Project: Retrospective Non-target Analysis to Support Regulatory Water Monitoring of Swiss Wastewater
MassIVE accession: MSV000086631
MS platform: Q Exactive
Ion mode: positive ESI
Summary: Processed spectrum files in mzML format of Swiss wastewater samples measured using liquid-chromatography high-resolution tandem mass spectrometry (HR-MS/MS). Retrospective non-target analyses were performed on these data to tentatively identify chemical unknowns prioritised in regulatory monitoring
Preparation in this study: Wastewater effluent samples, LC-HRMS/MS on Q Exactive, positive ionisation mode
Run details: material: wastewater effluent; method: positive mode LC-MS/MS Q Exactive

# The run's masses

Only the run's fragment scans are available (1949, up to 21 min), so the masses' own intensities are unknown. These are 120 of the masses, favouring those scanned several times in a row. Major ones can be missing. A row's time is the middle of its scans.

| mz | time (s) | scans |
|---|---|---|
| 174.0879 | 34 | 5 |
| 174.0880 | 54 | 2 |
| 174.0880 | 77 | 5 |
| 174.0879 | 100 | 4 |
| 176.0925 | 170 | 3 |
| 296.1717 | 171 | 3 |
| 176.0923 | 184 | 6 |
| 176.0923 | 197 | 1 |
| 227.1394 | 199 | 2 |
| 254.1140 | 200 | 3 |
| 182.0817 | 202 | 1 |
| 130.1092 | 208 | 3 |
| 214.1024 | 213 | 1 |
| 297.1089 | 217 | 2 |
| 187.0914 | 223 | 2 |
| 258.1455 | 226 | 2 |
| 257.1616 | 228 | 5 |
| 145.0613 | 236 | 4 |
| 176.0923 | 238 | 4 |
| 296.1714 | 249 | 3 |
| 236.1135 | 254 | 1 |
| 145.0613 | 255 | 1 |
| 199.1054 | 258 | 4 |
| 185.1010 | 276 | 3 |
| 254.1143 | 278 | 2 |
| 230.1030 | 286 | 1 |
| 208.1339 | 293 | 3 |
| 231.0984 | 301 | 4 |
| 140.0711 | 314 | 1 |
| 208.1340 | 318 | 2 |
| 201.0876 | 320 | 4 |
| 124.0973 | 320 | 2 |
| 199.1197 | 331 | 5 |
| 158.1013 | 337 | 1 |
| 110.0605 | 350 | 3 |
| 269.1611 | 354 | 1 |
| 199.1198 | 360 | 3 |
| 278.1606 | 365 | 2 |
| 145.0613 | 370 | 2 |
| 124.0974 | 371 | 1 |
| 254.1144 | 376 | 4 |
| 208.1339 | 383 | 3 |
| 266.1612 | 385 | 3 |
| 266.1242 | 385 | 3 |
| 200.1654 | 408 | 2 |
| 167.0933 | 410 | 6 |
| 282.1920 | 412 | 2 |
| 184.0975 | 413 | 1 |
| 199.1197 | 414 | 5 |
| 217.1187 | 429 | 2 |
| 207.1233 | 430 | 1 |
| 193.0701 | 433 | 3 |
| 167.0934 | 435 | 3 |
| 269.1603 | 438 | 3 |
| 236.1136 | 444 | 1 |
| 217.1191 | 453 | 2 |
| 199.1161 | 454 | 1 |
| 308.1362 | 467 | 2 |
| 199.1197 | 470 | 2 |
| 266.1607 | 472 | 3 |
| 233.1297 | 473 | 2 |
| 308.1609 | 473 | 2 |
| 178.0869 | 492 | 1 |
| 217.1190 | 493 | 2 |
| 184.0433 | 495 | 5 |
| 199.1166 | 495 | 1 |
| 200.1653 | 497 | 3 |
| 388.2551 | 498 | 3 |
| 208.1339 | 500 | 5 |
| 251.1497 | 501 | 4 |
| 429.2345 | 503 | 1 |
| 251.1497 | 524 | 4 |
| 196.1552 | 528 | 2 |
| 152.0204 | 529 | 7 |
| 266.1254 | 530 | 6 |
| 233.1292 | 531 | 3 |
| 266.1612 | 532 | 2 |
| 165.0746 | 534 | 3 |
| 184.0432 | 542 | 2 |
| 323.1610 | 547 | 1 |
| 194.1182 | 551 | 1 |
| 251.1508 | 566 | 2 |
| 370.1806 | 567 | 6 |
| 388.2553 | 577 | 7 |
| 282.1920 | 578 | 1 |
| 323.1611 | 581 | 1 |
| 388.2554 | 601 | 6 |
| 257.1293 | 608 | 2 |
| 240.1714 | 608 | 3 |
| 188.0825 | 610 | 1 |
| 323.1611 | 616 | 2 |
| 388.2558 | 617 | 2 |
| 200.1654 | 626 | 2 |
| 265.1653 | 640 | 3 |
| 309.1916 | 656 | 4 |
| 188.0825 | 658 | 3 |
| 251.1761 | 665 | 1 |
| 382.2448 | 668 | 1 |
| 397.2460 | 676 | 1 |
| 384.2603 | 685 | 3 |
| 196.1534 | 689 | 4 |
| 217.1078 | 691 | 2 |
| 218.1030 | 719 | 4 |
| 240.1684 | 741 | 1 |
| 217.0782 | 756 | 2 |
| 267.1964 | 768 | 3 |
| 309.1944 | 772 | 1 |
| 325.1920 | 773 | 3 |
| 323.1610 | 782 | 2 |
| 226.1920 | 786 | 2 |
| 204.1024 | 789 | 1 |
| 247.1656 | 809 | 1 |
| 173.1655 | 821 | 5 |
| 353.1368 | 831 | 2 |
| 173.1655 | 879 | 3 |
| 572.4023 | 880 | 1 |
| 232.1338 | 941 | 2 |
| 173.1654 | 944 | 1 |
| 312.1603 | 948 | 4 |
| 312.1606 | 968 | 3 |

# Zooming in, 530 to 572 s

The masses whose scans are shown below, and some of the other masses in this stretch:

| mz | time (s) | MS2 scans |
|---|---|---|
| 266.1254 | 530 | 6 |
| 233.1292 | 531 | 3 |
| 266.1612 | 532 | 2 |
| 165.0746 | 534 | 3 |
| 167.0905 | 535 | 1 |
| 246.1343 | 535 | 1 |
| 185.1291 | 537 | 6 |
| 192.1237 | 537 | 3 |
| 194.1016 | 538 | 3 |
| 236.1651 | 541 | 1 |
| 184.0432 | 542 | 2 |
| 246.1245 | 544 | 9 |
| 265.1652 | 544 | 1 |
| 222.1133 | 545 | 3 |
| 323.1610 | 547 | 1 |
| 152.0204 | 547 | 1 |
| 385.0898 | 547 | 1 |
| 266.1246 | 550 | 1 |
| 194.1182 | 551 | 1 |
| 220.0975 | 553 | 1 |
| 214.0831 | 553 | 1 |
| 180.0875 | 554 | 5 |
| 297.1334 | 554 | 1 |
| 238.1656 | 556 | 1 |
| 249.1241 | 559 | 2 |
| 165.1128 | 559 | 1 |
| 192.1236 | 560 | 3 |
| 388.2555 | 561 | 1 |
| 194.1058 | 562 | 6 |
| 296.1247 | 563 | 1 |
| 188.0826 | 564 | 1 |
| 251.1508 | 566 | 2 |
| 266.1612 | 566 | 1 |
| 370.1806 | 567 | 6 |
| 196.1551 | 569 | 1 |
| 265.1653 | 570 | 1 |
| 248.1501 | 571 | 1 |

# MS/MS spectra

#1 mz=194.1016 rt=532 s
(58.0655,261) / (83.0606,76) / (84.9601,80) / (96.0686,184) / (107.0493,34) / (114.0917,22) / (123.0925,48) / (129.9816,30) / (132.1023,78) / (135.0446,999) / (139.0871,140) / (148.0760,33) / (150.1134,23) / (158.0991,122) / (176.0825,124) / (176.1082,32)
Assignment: By mass alone: 132.1023 C6H14NO2+, 83.0606 C4H7N2+, 58.0655 C3H8N+. No formula scored well. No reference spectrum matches.

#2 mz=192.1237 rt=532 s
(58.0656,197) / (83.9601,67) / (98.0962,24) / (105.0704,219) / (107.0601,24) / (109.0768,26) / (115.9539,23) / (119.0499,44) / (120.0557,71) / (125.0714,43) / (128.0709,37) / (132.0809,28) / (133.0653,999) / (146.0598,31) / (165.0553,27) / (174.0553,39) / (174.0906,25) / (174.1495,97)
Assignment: Best ion formula, uncertain: C8H18NO4+. This spectrum alone may not be enough to confirm it.

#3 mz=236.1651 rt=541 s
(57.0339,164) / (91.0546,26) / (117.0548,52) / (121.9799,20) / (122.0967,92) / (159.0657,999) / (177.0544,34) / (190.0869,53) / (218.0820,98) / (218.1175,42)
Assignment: By mass alone: 122.0967 C8H12N+, 57.0339 C3H5O+. No formula scored well. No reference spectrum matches.

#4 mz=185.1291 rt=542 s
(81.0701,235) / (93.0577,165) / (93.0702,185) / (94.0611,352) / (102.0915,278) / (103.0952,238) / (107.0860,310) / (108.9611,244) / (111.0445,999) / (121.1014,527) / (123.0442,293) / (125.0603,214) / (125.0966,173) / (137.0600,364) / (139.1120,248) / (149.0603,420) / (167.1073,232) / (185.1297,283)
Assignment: Best ion formula, uncertain: C9H17N2O2+.

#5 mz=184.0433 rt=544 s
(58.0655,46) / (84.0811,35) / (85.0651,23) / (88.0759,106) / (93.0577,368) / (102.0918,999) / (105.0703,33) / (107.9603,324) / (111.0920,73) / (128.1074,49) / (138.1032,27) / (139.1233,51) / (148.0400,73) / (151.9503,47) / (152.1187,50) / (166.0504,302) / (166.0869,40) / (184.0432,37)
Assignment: No formula scored well. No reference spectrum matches.

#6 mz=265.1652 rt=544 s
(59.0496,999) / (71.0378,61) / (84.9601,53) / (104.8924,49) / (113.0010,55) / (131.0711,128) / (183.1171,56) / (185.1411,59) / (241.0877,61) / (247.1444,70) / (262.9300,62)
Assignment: Likely formula C12H24O6 ([M+H]+, ion C12H25O6+). Estimated probability 0.95.
Fragment ions: 59.0496: C3H7O+ | 131.0711: C6H11O3+
Chance of each structure for C12H24O6 [M+H]+: 18-Crown-6, C1COCCOCCOCCOCCOCCO1: 0.15 | none of these: 0.85

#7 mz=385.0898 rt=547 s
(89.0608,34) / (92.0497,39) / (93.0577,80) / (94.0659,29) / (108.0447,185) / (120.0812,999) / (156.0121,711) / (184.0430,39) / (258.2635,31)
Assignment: Best ion formula, uncertain: C16H21N2O5S2+. Estimated probability 0.64.
Fragment ions: 108.0447: C6H6NO+ | 120.0812: C8H10N+ | 156.0121: C6H6NO2S+
Chance of each structure for C16H20N2O5S2 [M+H]+: 4-[2-[2-(4-aminophenyl)sulfonylethoxy]ethylsulfonyl]aniline, Nc1ccc(S(=O)(=O)CCOCCS(=O)(=O)c2ccc(N)cc2)cc1: 0.46 | none of these: 0.54

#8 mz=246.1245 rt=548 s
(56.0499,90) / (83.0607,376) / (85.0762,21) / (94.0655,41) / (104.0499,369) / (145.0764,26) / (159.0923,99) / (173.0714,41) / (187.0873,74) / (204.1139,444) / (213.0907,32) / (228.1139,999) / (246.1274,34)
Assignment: [M+H]+, C13H15N3O2, CC(=O)Nc1c(C)n(C)n(-c2ccccc2)c1=O, 4-Acetamidoantipyrine [level 2].
Fragment ions: 56.0499: C3H6N+ | 83.0607: C4H7N2+ | 85.0762: C4H9N2+ | 94.0655: C6H8N+ | 104.0499: C7H6N+ | 145.0764: C9H9N2+ | 159.0923: C10H11N2+ | 173.0714: C10H9N2O+ | 187.0873: C11H11N2O+ from *c1c(C)n(C)n(-c2ccccc2)c1=O | 204.1139: C11H14N3O+ | 228.1139: C13H14N3O+ | 246.1274: C13H16N3O2+ precursor

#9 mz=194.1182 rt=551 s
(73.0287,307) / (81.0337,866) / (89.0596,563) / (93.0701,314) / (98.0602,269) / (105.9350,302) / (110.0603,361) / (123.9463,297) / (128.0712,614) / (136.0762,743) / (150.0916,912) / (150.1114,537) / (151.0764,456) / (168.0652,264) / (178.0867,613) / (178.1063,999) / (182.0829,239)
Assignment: Best ion formula, uncertain: C11H16NO2+. Estimated probability 0.68.
Fragment ions: 73.0287: C3H5O2+ | 81.0337: C5H5O+ | 93.0701: C7H9+ | 98.0602: C5H8NO+ | 110.0603: C6H8NO+ | 128.0712: C6H10NO2+ | 136.0762: C8H10NO+ | 150.0916: C9H12NO+ | 151.0764: C9H11O2+ | 178.0867: C10H12NO2+

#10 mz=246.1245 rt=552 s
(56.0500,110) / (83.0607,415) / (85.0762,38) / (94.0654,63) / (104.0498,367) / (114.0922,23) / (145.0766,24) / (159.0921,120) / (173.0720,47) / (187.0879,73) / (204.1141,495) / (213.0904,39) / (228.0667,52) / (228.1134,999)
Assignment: Putatively 4-Acetamidoantipyrine (C13H15N3O2, [M+H]+): CC(=O)Nc1c(C)n(C)n(-c2ccccc2)c1=O.
Fragment ions: 56.0500: C3H6N+ | 83.0607: C4H7N2+ | 85.0762: C4H9N2+ | 94.0654: C6H8N+ | 104.0498: C7H6N+ | 145.0766: C9H9N2+ | 159.0921: C10H11N2+ | 173.0720: C10H9N2O+ | 187.0879: C11H11N2O+ from *c1c(C)n(C)n(-c2ccccc2)c1=O | 204.1141: C11H14N3O+ | 228.1134: C13H14N3O+

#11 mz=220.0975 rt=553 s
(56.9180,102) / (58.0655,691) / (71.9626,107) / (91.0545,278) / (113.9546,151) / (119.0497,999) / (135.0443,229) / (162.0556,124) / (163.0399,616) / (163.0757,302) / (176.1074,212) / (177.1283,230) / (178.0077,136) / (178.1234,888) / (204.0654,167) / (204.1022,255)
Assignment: Ion formula C12H14NO3+; adduct and structure open. Estimated probability 0.98.
Fragment ions: 58.0655: C3H8N+ | 91.0545: C7H7+ | 119.0497: C8H7O+ | 135.0443: C8H7O2+ | 162.0556: C9H8NO2+ | 163.0399: C9H7O3+ | 163.0757: C10H11O2+ | 176.1074: C11H14NO+ | 204.0654: C11H10NO3+

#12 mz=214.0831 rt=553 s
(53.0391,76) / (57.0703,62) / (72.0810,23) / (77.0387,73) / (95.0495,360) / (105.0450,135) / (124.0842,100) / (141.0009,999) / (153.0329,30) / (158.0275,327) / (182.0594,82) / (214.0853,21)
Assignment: By mass alone: 105.0450 C6H5N2+, 95.0495 C6H7O+, 77.0387 C6H5+, 57.0703 C4H9+, 53.0391 C4H5+. No formula scored well. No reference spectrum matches.

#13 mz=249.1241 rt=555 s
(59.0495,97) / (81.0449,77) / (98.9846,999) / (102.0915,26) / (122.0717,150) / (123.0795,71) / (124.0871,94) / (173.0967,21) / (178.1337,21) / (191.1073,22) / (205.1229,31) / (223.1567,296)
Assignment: By mass alone: 124.0871 C6H10N3+, 81.0449 C4H5N2+, 59.0495 C3H7O+. No formula scored well. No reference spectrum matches.

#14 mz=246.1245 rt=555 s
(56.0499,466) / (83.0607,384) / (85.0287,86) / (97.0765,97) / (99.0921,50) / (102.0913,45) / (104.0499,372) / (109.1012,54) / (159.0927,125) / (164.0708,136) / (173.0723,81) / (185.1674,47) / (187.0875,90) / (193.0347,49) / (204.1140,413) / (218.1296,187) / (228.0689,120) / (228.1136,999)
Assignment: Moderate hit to 4-Acetamidoantipyrine, CC(=O)Nc1c(C)n(C)n(-c2ccccc2)c1=O; C13H15N3O2 as [M+H]+. The formula is firmer than the structure.
Fragment ions: 56.0499: C3H6N+ | 83.0607: C4H7N2+ | 104.0499: C7H6N+ | 159.0927: C10H11N2+ | 173.0723: C10H9N2O+ | 187.0875: C11H11N2O+ | 204.1140: C11H14N3O+ | 228.1136: C13H14N3O+

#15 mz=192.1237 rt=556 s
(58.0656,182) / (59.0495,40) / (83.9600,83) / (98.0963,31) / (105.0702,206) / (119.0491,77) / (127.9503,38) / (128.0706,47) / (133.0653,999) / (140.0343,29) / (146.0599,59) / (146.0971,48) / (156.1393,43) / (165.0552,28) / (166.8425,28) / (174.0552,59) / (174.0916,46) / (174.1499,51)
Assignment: Best ion formula, uncertain: C8H18NO4+. This spectrum alone may not be enough to confirm it.

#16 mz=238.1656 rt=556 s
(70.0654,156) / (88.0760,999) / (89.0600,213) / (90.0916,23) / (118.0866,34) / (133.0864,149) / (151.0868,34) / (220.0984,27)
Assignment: Ion formula C10H24NO5+; adduct and structure open. Estimated probability 1.00.
Fragment ions: 70.0654: C4H8N+ | 88.0760: C4H10NO+ | 89.0600: C4H9O2+ | 133.0864: C6H13O3+

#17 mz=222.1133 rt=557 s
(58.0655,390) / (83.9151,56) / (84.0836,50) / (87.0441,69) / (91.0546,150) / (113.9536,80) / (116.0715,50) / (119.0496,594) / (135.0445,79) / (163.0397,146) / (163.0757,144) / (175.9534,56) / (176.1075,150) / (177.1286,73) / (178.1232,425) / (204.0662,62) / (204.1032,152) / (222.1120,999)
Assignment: Ion formula C12H16NO3+; adduct and structure open. Estimated probability 0.99.
Fragment ions: 58.0655: C3H8N+ | 87.0441: C4H7O2+ | 91.0546: C7H7+ | 116.0715: C5H10NO2+ | 119.0496: C8H7O+ | 135.0445: C8H7O2+ | 163.0397: C9H7O3+ | 163.0757: C10H11O2+ | 176.1075: C11H14NO+ | 178.1232: C11H16NO+ | 204.1032: C12H14NO2+ | 222.1120: C12H16NO3+ precursor

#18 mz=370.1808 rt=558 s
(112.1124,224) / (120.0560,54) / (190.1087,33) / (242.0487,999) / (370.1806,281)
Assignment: [M+H]+ of C17H27N3O4S: Amisulpride, CCN1CCCC1CNC(=O)c1cc(S(=O)(=O)CC)c(N)cc1OC. Estimated probability 0.90.
Fragment ions: 112.1124: C7H14N+ from *CC1CCCN1CC | 120.0560: C6H6N3+ | 242.0487: C10H12NO4S+ from *C(=O)c1cc(S(=O)(=O)CC)c(N)cc1OC | 370.1806: C17H28N3O4S+ precursor
Chance of each structure for C17H27N3O4S [M+H]+: Amisulpride, CCN1CCCC1CNC(=O)c1cc(S(=O)(=O)CC)c(N)cc1OC: 0.90 | none of these: 0.10

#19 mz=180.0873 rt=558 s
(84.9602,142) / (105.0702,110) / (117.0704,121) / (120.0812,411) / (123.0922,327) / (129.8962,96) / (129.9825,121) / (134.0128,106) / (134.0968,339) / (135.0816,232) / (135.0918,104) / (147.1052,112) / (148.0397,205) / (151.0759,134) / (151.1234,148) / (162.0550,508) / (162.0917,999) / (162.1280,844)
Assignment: No formula scored well. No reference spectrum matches.

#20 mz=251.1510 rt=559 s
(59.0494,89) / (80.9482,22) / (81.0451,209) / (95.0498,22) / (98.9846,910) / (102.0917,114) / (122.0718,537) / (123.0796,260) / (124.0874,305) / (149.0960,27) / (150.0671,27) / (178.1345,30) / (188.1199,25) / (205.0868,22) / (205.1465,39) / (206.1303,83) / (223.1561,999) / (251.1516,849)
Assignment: Losses from the precursor: CO to 223.1561. By mass alone: 124.0874 C6H10N3+, 122.0718 C6H8N3+, 102.0917 C5H12NO+, 81.0451 C4H5N2+, 59.0494 C3H7O+. No formula scored well. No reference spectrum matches.

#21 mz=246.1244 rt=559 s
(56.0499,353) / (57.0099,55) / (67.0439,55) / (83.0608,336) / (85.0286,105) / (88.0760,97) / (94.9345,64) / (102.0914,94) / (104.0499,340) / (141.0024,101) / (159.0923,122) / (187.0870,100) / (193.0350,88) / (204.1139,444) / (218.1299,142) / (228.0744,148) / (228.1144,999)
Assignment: C13H15N3O2, [M+H]+: 4-Acetamidoantipyrine or an isomer (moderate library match). CC(=O)Nc1c(C)n(C)n(-c2ccccc2)c1=O.
Fragment ions: 56.0499: C3H6N+ | 83.0608: C4H7N2+ | 104.0499: C7H6N+ | 159.0923: C10H11N2+ | 187.0870: C11H11N2O+ | 204.1139: C11H14N3O+ | 228.1144: C13H14N3O+

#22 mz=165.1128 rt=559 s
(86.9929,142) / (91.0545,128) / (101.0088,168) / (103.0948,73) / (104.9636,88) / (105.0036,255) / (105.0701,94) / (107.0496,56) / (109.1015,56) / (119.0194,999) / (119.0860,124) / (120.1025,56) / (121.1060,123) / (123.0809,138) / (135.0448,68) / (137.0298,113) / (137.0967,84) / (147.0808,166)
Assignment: Best ion formula, uncertain: C7H17O4+. A better scan would help confirm this.

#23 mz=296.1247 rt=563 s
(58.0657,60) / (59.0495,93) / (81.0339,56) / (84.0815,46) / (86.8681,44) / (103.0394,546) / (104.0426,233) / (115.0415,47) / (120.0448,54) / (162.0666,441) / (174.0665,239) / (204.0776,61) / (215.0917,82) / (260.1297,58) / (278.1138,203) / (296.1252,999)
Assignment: C13H18N3O5+ fits the precursor's mass; [M+H]+ of C13H17N3O5. Structure not assigned.
Fragment ions: 58.0657: C3H8N+ | 59.0495: C3H7O+ | 81.0339: C5H5O+ | 84.0815: C5H10N+ | 103.0394: C4H7O3+ | 120.0448: C7H6NO+ | 162.0666: C8H8N3O+ | 174.0665: C9H8N3O+ | 204.0776: C10H10N3O2+ | 215.0917: C10H15O5+ | 278.1138: C13H16N3O4+ | 296.1252: C13H18N3O5+ precursor

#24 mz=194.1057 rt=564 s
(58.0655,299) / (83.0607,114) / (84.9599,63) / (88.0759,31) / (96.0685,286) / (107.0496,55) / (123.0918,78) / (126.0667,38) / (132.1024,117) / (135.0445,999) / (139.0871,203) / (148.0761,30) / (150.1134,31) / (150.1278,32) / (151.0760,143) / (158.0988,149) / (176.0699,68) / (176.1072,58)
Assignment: By mass alone: 151.0760 C9H11O2+, 139.0871 C7H11N2O+, 123.0918 C7H11N2+, 83.0607 C4H7N2+, 58.0655 C3H8N+. No formula scored well. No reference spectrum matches.

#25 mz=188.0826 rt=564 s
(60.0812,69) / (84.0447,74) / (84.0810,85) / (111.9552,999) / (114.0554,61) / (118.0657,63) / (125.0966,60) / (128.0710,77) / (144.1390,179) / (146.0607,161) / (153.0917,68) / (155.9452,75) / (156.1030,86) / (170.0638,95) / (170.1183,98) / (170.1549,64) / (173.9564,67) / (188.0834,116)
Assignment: By mass alone: 153.0917 C9H13O2+, 125.0966 C8H13O+, 118.0657 C8H8N+, 84.0810 C5H10N+, 84.0447 C4H6NO+, 60.0812 C3H10N+. No formula scored well. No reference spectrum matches.

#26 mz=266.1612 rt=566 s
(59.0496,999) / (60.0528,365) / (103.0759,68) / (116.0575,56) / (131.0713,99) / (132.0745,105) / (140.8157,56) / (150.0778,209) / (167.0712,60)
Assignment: By mass alone: 150.0778 C6H8N5+, 103.0759 C5H11O2+, 59.0496 C3H7O+. No formula scored well. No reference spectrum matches.

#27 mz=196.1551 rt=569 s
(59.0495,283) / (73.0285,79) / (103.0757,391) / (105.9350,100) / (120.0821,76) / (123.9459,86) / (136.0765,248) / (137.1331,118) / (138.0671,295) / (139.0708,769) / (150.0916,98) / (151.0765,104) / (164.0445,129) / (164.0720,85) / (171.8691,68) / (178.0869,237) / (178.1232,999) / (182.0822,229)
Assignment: Ion formula C8H22NO4+; adduct and structure open.

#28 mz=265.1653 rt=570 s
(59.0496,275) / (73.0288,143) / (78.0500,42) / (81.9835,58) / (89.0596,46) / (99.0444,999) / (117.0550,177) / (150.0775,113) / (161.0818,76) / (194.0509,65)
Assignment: Likely formula C12H24O6 ([M+H]+, ion C12H25O6+). Estimated probability 0.71. Class: Carboxylic acids and derivatives.
Fragment ions: 59.0496: C3H7O+ | 73.0288: C3H5O2+ | 89.0596: C4H9O2+ | 99.0444: C5H7O2+ | 117.0550: C5H9O3+ | 161.0818: C7H13O4+

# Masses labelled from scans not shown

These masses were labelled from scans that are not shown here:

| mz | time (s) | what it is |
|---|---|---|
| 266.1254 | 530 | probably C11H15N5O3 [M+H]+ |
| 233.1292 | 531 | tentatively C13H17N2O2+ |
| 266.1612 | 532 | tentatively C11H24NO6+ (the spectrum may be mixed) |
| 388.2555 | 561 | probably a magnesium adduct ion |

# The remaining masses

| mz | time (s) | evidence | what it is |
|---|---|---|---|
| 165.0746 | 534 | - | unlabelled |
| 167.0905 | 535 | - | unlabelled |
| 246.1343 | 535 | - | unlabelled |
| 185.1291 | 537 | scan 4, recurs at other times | tentatively C9H17N2O2+ (perhaps background, or a peak's tail) |
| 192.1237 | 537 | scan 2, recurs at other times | tentatively C8H18NO4+ (perhaps background, or a peak's tail) |
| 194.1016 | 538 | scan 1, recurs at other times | unlabelled (perhaps background, or a peak's tail) |
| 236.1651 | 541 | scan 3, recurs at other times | unlabelled (perhaps background, or a peak's tail) |
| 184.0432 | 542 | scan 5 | unlabelled |
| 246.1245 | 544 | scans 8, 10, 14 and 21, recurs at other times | putatively 4-Acetamidoantipyrine, C13H15N3O2 [M+H]+ (perhaps background, or a peak's tail) |
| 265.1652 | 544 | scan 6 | probably C12H24O6 [M+H]+ |
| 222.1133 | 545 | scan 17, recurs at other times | C12H16NO3+ (perhaps background, or a peak's tail) |
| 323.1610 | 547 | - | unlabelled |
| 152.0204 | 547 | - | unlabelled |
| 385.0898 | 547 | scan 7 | tentatively C16H21N2O5S2+ |
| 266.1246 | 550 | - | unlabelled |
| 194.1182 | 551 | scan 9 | tentatively C11H16NO2+ |
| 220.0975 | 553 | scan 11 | C12H14NO3+ |
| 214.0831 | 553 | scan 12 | unlabelled |
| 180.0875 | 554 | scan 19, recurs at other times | unlabelled (perhaps background, or a peak's tail) |
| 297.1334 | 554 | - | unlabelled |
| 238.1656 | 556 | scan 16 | C10H24NO5+ |
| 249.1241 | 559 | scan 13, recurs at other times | unlabelled (perhaps background, or a peak's tail) |
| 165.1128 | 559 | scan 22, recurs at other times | tentatively C7H17O4+ (perhaps background, or a peak's tail) |
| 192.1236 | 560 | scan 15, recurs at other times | tentatively C8H18NO4+ (perhaps background, or a peak's tail) |
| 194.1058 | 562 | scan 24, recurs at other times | unlabelled (perhaps background, or a peak's tail) |
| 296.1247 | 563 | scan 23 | probably C13H17N3O5 [M+H]+ |
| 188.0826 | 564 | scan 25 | unlabelled |
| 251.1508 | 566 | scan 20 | unlabelled |
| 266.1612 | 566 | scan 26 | unlabelled |
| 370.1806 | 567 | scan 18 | Amisulpride, C17H27N3O4S [M+H]+ |
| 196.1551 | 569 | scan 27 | probably C8H22NO4+ |
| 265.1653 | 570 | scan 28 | probably C12H24O6 [M+H]+ |
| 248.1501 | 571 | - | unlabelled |